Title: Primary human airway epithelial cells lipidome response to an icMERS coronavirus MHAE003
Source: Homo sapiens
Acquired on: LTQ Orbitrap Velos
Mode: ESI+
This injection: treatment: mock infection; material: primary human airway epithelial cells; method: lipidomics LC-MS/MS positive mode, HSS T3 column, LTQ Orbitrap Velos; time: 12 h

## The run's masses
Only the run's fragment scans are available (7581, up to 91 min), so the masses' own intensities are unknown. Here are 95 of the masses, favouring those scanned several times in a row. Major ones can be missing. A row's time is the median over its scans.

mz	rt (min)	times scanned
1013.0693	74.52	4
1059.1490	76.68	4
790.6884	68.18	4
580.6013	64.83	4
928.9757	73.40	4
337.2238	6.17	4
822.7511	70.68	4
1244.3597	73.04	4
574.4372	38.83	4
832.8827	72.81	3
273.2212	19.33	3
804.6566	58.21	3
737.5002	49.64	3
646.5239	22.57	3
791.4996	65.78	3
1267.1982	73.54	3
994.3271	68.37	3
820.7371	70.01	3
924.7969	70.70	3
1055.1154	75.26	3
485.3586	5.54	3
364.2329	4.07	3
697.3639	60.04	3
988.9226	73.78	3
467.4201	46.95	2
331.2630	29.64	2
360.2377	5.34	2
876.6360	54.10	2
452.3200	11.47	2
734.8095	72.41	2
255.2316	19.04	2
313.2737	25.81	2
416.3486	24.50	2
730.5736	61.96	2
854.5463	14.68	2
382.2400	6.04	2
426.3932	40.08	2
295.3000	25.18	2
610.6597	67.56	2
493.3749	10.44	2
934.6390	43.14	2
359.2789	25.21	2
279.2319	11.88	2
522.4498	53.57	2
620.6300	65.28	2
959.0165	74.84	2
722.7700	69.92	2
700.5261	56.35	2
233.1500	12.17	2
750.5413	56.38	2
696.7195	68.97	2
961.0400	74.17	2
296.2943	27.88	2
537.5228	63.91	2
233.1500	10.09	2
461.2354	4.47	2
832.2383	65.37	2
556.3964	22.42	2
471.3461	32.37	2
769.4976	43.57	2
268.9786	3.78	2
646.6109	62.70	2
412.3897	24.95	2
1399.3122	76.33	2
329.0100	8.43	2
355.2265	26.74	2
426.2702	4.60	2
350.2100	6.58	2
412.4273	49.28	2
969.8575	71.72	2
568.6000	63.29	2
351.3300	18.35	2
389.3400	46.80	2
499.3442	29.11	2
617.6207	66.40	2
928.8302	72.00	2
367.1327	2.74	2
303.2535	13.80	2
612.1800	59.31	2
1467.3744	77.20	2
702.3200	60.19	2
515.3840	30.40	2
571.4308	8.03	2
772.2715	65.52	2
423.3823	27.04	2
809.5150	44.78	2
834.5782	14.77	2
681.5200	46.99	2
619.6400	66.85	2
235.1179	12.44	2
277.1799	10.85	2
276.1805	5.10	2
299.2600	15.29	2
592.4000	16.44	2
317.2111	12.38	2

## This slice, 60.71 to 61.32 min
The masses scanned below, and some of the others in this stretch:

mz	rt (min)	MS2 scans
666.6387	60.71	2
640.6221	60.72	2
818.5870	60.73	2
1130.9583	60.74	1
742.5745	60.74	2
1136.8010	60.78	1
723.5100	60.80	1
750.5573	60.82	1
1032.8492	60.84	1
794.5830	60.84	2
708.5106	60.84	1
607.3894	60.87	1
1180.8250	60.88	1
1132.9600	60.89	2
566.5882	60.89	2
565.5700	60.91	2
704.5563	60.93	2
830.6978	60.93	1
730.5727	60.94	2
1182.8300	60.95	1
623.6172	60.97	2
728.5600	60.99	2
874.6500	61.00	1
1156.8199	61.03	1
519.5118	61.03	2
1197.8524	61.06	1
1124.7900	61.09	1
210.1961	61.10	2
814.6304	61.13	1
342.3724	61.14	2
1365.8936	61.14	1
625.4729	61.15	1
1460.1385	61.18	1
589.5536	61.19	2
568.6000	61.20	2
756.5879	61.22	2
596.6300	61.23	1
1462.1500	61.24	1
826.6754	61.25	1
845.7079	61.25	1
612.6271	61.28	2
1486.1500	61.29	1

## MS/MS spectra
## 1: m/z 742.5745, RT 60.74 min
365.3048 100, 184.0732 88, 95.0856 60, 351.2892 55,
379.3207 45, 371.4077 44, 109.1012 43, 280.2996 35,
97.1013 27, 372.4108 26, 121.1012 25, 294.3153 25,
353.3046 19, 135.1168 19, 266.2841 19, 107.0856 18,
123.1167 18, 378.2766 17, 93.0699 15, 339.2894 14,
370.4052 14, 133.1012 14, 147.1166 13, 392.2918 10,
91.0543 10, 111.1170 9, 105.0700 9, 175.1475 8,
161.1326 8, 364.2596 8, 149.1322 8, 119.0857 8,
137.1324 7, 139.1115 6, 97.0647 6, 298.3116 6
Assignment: ether phosphatidylcholine; PC O-34:3; C42H80NO7P; [M+H]+. Sum composition; the individual chains are not resolved.
Assigned peaks:
m/z 91.0543 C7H7+
m/z 93.0699 C7H9+
m/z 95.0856 C7H11+
m/z 97.0647 C6H9O+
m/z 97.1013 C7H13+
m/z 105.0700 C8H9+
m/z 107.0856 C8H11+
m/z 109.1012 C8H13+
m/z 111.1170 C8H15+
m/z 119.0857 C9H11+
m/z 121.1012 C9H13+
m/z 123.1167 C9H15+
m/z 133.1012 C10H13+
m/z 135.1168 C10H15+
m/z 137.1324 C10H17+
m/z 139.1115 C9H15O+
m/z 147.1166 C11H15+
m/z 149.1322 C11H17+
m/z 161.1326 C12H17+
m/z 175.1475 C13H19+
m/z 184.0732 C5H15NO4P+
m/z 266.2841 C18H36N+
m/z 280.2996 C19H38N+
m/z 294.3153 C20H40N+
m/z 298.3116 C19H40NO+
m/z 339.2894 C21H39O3+
m/z 351.2892 C22H39O3+
m/z 353.3046 C22H41O3+
m/z 364.2596 C18H39NO4P+
m/z 365.3048 C23H41O3+
m/z 370.4052 C24H52NO+
m/z 379.3207 C24H43O3+
m/z 392.2918 C20H43NO4P+

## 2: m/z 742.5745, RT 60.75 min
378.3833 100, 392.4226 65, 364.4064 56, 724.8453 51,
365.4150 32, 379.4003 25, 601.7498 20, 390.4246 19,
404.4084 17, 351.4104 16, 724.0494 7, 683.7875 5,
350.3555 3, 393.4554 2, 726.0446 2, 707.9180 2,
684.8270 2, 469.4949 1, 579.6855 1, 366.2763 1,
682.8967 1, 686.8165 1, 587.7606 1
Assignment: Tentatively the lipid PC 34:1 (C42H82NO8P, [M+H-H2O]+). Estimated probability 0.60.
Assigned peaks:
m/z 365.4150 C26H53+
m/z 392.4226 C27H54N+

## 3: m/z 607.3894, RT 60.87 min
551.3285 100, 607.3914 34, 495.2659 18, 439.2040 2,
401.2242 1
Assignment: Ion C38H56O4P+, likely [M+H]+ of C38H55O4P; structure open. This scan alone may not settle the call. Estimated probability 0.75.
Structure candidates for C38H55O4P [M+H]+, most likely first:
0.11 CC(C)(C)c1ccc(OP(=O)(Oc2ccc(C(C)(C)C)cc2C(C)(C)C)Oc2ccc(C(C)(C)C)cc2C(C)(C)C)cc1 (in silico)
0.05 (2-tert-butylphenyl) bis(2,4-ditert-butylphenyl) phosphate, CC(C)(C)c1ccc(OP(=O)(Oc2ccccc2C(C)(C)C)Oc2ccc(C(C)(C)C)cc2C(C)(C)C)c(C(C)(C)C)c1
0.84 something else
Assigned peaks:
m/z 495.2659 C30H40O4P+
m/z 551.3285 C34H48O4P+ (C4H8 lost)
m/z 607.3914 C38H56O4P+ (precursor)

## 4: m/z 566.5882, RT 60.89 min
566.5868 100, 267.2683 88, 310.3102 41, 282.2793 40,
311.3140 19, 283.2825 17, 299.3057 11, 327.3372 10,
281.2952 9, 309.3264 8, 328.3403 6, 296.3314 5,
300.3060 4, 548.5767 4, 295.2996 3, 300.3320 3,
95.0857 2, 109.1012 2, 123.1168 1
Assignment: Tentative formulas, best first: C37H76NO2+, score 0.75. If right, neutral C37H75NO2, [M+H]+. If C37H76NO2+: fragment formulas: 548.5767 C37H74NO+, 310.3102 C20H40NO+, 296.3314 C20H42N+, 282.2793 C18H36NO+, 267.2683 C18H35O+.

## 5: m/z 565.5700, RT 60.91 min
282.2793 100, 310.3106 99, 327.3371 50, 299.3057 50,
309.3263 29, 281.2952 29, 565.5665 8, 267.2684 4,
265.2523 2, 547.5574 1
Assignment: Likely N-[2-(hexadecanoylamino)ethyl]octadecanamide, CCCCCCCCCCCCCCCCCC(=O)NCCNC(=O)CCCCCCCCCCCCCCC or a close isomer (C36H72N2O2, [M+H]+). Estimated probability 0.73. Class: Fatty Acyls.
Assigned peaks:
m/z 281.2952 C18H37N2+
m/z 282.2793 C18H36NO+
m/z 299.3057 C18H39N2O+
m/z 309.3263 C20H41N2+
m/z 310.3106 C20H40NO+
m/z 327.3371 C20H43N2O+
m/z 565.5665 C36H73N2O2+ (precursor)

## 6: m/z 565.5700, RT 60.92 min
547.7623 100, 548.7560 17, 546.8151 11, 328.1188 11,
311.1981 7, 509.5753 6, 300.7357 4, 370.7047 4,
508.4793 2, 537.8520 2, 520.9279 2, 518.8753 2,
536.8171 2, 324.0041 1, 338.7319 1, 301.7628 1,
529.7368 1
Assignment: Ion formula C36H73N2O2+; adduct and structure open. This scan alone may not settle the call. Some main peaks are unassigned, so the spectrum may be mixed.

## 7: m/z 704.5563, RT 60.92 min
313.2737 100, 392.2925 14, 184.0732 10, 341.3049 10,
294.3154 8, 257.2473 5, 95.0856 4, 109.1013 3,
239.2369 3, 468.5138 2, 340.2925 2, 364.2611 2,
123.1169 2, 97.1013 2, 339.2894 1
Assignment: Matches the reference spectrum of PE O-34:1: C39H78NO7P, ion [M+H]+. Class: ether phosphatidylethanolamine.
Assigned peaks:
m/z 95.0856 C7H11+
m/z 97.1013 C7H13+
m/z 109.1013 C8H13+
m/z 123.1169 C9H15+
m/z 184.0732 C5H15NO4P+
m/z 239.2369 C16H31O+
m/z 257.2473 C16H33O2+
m/z 294.3154 C20H40N+
m/z 313.2737 C19H37O3+
m/z 339.2894 C21H39O3+
m/z 341.3049 C21H41O3+
m/z 392.2925 C20H43NO4P+

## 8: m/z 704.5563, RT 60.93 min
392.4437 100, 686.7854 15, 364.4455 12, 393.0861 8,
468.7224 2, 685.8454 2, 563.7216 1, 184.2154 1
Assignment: Ion formula C39H79NO7P+; adduct and structure open. This scan alone may not settle the call.

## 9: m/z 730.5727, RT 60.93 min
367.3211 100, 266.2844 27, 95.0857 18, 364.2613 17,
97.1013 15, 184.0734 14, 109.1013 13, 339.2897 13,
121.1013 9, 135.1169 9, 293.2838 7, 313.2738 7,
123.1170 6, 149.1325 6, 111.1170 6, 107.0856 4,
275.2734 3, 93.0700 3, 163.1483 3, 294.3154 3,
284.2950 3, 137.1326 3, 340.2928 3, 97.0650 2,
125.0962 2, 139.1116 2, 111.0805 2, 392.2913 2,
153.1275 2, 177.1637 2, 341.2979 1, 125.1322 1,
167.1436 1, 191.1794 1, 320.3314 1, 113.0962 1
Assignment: Ion formula C41H81NO7P+; adduct and structure open. Estimated probability 0.99. Class: Glycerophospholipids.
Assigned peaks:
m/z 95.0857 C7H11+
m/z 97.1013 C7H13+
m/z 109.1013 C8H13+
m/z 111.1170 C8H15+
m/z 121.1013 C9H13+
m/z 123.1170 C9H15+
m/z 135.1169 C10H15+
m/z 149.1325 C11H17+
m/z 184.0734 C5H15NO4P+
m/z 266.2844 C18H36N+
m/z 293.2838 C20H37O+
m/z 313.2738 C19H37O3+
m/z 339.2897 C21H39O3+
m/z 367.3211 C23H43O3+

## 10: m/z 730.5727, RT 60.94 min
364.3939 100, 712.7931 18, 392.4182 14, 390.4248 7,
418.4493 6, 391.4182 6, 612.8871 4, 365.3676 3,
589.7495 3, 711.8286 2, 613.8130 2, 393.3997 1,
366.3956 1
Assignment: Tentative composition C41H81NO7P+.
Assigned peaks:
m/z 364.3939 C25H50N+

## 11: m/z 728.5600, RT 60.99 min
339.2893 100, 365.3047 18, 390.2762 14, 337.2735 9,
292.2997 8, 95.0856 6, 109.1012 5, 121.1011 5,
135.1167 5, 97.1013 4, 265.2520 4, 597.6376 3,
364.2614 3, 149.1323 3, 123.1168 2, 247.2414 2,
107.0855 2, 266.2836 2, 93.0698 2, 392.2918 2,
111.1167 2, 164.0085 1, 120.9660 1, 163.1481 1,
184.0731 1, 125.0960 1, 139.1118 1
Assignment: Tentative composition C41H79NO7P+. Estimated probability 0.64. Class: Glycerophospholipids.
Assigned peaks:
m/z 95.0856 C7H11+
m/z 97.1013 C7H13+
m/z 109.1012 C8H13+
m/z 121.1011 C9H13+
m/z 135.1167 C10H15+
m/z 292.2997 C20H38N+
m/z 337.2735 C21H37O3+
m/z 339.2893 C21H39O3+
m/z 365.3047 C23H41O3+
m/z 390.2762 C20H41NO4P+

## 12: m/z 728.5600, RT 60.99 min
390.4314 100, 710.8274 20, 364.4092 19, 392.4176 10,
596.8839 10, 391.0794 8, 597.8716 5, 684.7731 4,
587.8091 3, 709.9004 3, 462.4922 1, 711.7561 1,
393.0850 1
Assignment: Ion formula C41H79NO7P+; adduct and structure open. This scan alone may not settle the call. Some main peaks are unassigned, so the spectrum may be mixed.

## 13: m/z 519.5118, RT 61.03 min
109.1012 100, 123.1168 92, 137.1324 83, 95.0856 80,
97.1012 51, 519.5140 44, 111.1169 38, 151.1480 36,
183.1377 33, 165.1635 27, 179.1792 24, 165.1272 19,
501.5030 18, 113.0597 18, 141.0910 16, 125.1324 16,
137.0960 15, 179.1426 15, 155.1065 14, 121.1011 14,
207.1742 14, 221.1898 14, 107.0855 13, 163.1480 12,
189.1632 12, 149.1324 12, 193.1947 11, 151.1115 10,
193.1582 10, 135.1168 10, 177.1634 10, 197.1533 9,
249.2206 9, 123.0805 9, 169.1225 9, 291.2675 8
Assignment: Ion C35H67O2+, likely [M+H]+ of C35H66O2; structure open. Estimated probability 0.81.
Structure candidates for C35H66O2 [M+H]+, most likely first:
0.12 CCCCCCCCCCCCCCCCCCCCCCCCCCCCCCC1=CC(C)OC1=O (in silico)
0.88 something else
Assigned peaks:
m/z 95.0856 C7H11+
m/z 97.1012 C7H13+
m/z 107.0855 C8H11+
m/z 109.1012 C8H13+
m/z 111.1169 C8H15+
m/z 113.0597 C6H9O2+
m/z 121.1011 C9H13+
m/z 123.0805 C8H11O+
m/z 123.1168 C9H15+
m/z 125.1324 C9H17+
m/z 135.1168 C10H15+
m/z 137.0960 C9H13O+
m/z 137.1324 C10H17+
m/z 141.0910 C8H13O2+
m/z 149.1324 C11H17+
m/z 151.1115 C10H15O+
m/z 151.1480 C11H19+
m/z 155.1065 C9H15O2+
m/z 163.1480 C12H19+
m/z 165.1272 C11H17O+
m/z 165.1635 C12H21+
m/z 169.1225 C10H17O2+
m/z 177.1634 C13H21+
m/z 179.1426 C12H19O+
m/z 179.1792 C13H23+
m/z 183.1377 C11H19O2+
m/z 189.1632 C14H21+
m/z 193.1582 C13H21O+
m/z 193.1947 C14H25+
m/z 197.1533 C12H21O2+
m/z 207.1742 C14H23O+
m/z 221.1898 C15H25O+
m/z 249.2206 C17H29O+
m/z 291.2675 C20H35O+
m/z 501.5030 C35H65O+ (H2O lost)
m/z 519.5140 C35H67O2+ (precursor)

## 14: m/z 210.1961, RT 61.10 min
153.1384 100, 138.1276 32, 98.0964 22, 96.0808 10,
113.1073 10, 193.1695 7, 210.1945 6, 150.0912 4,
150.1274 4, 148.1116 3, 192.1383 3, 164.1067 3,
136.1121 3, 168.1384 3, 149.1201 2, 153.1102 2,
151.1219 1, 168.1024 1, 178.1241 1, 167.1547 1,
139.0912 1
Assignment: Ion C12H24N3+, likely [M+H]+ of C12H23N3; structure open. Estimated probability 0.85.
Assigned peaks:
m/z 96.0808 C6H10N+
m/z 98.0964 C6H12N+
m/z 113.1073 C6H13N2+ (C6H11N lost)
m/z 138.1276 C9H16N+ (C3H8N2 lost)
m/z 153.1384 C9H17N2+ (C3H7N lost)
m/z 193.1695 C12H21N2+ (NH3 lost)
m/z 210.1945 C12H24N3+ (precursor)

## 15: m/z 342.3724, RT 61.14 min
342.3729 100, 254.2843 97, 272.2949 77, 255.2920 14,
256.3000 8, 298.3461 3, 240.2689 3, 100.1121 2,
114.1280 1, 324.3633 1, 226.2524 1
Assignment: Ion formula C22H48NO+; adduct and structure open. Estimated probability 0.98.
Assigned peaks:
m/z 254.2843 C17H36N+ (C5H12O lost)
m/z 256.3000 C17H38N+ (C5H10O lost)
m/z 272.2949 C17H38NO+ (C5H10 lost)
m/z 342.3729 C22H48NO+ (precursor)

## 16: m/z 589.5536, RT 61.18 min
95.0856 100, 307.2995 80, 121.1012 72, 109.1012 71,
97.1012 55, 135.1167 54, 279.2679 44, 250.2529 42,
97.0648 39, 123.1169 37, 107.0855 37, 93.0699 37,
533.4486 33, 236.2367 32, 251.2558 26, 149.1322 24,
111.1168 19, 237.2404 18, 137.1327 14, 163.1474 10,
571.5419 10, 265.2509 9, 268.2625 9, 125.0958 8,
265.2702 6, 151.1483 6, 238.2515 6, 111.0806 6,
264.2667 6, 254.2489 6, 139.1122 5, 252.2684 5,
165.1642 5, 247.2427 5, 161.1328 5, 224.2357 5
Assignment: Ion C39H73O3+, likely [M+H]+ of C39H72O3; structure open. Estimated probability 0.87.
Assigned peaks:
m/z 93.0699 C7H9+
m/z 95.0856 C7H11+
m/z 97.0648 C6H9O+
m/z 97.1012 C7H13+
m/z 107.0855 C8H11+
m/z 109.1012 C8H13+
m/z 111.0806 C7H11O+
m/z 111.1168 C8H15+
m/z 121.1012 C9H13+
m/z 123.1169 C9H15+
m/z 125.0958 C8H13O+
m/z 135.1167 C10H15+
m/z 137.1327 C10H17+
m/z 139.1122 C9H15O+
m/z 149.1322 C11H17+
m/z 151.1483 C11H19+
m/z 161.1328 C12H17+
m/z 163.1474 C12H19+
m/z 165.1642 C12H21+
m/z 247.2427 C18H31+
m/z 265.2509 C18H33O+
m/z 279.2679 C19H35O+
m/z 307.2995 C21H39O+
m/z 571.5419 C39H71O2+ (H2O lost)

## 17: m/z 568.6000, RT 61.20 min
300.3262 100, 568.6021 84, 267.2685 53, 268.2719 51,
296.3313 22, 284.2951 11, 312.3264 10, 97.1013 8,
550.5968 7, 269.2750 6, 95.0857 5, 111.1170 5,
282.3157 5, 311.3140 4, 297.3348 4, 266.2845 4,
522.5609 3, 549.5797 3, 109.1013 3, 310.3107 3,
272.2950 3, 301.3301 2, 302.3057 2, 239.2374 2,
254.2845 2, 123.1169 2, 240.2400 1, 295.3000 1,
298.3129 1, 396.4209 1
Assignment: Tentative composition C37H78NO2+. This scan alone may not settle the call. Estimated probability 0.51.
Assigned peaks:
m/z 95.0857 C7H11+
m/z 97.1013 C7H13+
m/z 111.1170 C8H15+
m/z 267.2685 C18H35O+
m/z 282.3157 C19H40N+
m/z 284.2951 C18H38NO+
m/z 296.3313 C20H42N+
m/z 300.3262 C19H42NO+
m/z 312.3264 C20H42NO+
m/z 568.6021 C37H78NO2+ (precursor)

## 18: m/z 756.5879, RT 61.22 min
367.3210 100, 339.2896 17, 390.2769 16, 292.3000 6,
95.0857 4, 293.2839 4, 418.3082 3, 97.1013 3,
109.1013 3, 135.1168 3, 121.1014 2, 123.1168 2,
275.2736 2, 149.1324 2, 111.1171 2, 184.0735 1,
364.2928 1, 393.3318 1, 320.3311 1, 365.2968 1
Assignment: Ion formula C43H83NO7P+; adduct and structure open. Estimated probability 0.99. Class: Glycerophospholipids.
Assigned peaks:
m/z 95.0857 C7H11+
m/z 292.3000 C20H38N+
m/z 339.2896 C21H39O3+
m/z 367.3210 C23H43O3+

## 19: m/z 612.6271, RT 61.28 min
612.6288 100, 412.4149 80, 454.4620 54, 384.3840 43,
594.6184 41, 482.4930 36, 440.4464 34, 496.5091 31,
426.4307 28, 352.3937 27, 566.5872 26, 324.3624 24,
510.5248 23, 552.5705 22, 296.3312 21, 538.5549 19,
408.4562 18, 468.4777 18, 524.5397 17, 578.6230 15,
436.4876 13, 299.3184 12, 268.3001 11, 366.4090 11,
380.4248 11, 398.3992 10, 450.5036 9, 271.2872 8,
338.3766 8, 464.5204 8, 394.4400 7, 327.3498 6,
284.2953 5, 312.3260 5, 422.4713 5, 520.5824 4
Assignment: Tentative formulas, best first: C39H82NO3+, score 0.90. If right, neutral C39H81NO3, [M+H]+. If C39H82NO3+: peaks explained: 594.6184 C39H80NO2+, 566.5872 C37H76NO2+, 552.5705 C36H74NO2+, 538.5549 C35H72NO2+, 524.5397 C34H70NO2+, 520.5824 C36H74N+, 510.5248 C33H68NO2+, 496.5091 C32H66NO2+, 482.4930 C31H64NO2+, 468.4777 C30H62NO2+, 464.5204 C32H66N+, 454.4620 C29H60NO2+, 450.5036 C31H64N+, 440.4464 C28H58NO2+, 436.4876 C30H62N+, 426.4307 C27H56NO2+, 422.4713 C29H60N+, 412.4149 C26H54NO2+, 408.4562 C28H58N+, 398.3992 C25H52NO2+, 394.4400 C27H56N+, 384.3840 C24H50NO2+, 380.4248 C26H54N+, 366.4090 C25H52N+, 352.3937 C24H50N+, 338.3766 C23H48N+, 324.3624 C22H46N+, 312.3260 C20H42NO+, 296.3312 C20H42N+, 284.2953 C18H38NO+, 268.3001 C18H38N+. Mass differences fit H2O to 594.6184, C2H6O to 566.5872.

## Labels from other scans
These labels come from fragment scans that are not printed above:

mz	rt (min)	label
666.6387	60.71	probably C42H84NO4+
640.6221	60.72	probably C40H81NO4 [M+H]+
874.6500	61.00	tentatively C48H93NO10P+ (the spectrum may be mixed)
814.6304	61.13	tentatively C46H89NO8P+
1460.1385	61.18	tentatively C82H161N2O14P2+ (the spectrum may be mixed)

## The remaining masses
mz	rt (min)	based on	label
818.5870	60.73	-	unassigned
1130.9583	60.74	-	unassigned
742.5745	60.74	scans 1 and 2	PC O-34:3, C42H80NO7P [M+H]+
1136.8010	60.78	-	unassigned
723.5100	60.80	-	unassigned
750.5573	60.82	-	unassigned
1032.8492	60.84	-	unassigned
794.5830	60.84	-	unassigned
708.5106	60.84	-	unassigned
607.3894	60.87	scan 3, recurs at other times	probably C38H55O4P [M+H]+ (perhaps background, or a peak's tail)
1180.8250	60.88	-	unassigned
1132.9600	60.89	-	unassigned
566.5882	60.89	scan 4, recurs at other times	unassigned (perhaps background, or a peak's tail)
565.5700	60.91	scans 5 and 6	likely N-[2-(hexadecanoylamino)ethyl]octadecanamide or an isomer, C36H72N2O2 [M+H]+, usually a lab contaminant
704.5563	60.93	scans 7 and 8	putatively PE O-34:1, C39H78NO7P [M+H]+
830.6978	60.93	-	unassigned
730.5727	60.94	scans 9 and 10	C41H81NO7P+
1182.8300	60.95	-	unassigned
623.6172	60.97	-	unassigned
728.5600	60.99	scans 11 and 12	tentatively C41H79NO7P+
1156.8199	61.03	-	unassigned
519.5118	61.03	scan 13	probably C35H66O2 [M+H]+
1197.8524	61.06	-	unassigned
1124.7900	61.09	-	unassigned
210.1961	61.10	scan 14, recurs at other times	probably C12H23N3 [M+H]+ (perhaps background, or a peak's tail)
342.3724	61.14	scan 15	C22H48NO+
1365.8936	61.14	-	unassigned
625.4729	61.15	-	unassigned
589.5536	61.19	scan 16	probably C39H72O3 [M+H]+
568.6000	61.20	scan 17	tentatively C37H78NO2+
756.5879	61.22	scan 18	C43H83NO7P+
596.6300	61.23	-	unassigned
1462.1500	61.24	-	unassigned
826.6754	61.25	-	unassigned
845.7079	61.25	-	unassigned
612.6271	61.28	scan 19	unassigned
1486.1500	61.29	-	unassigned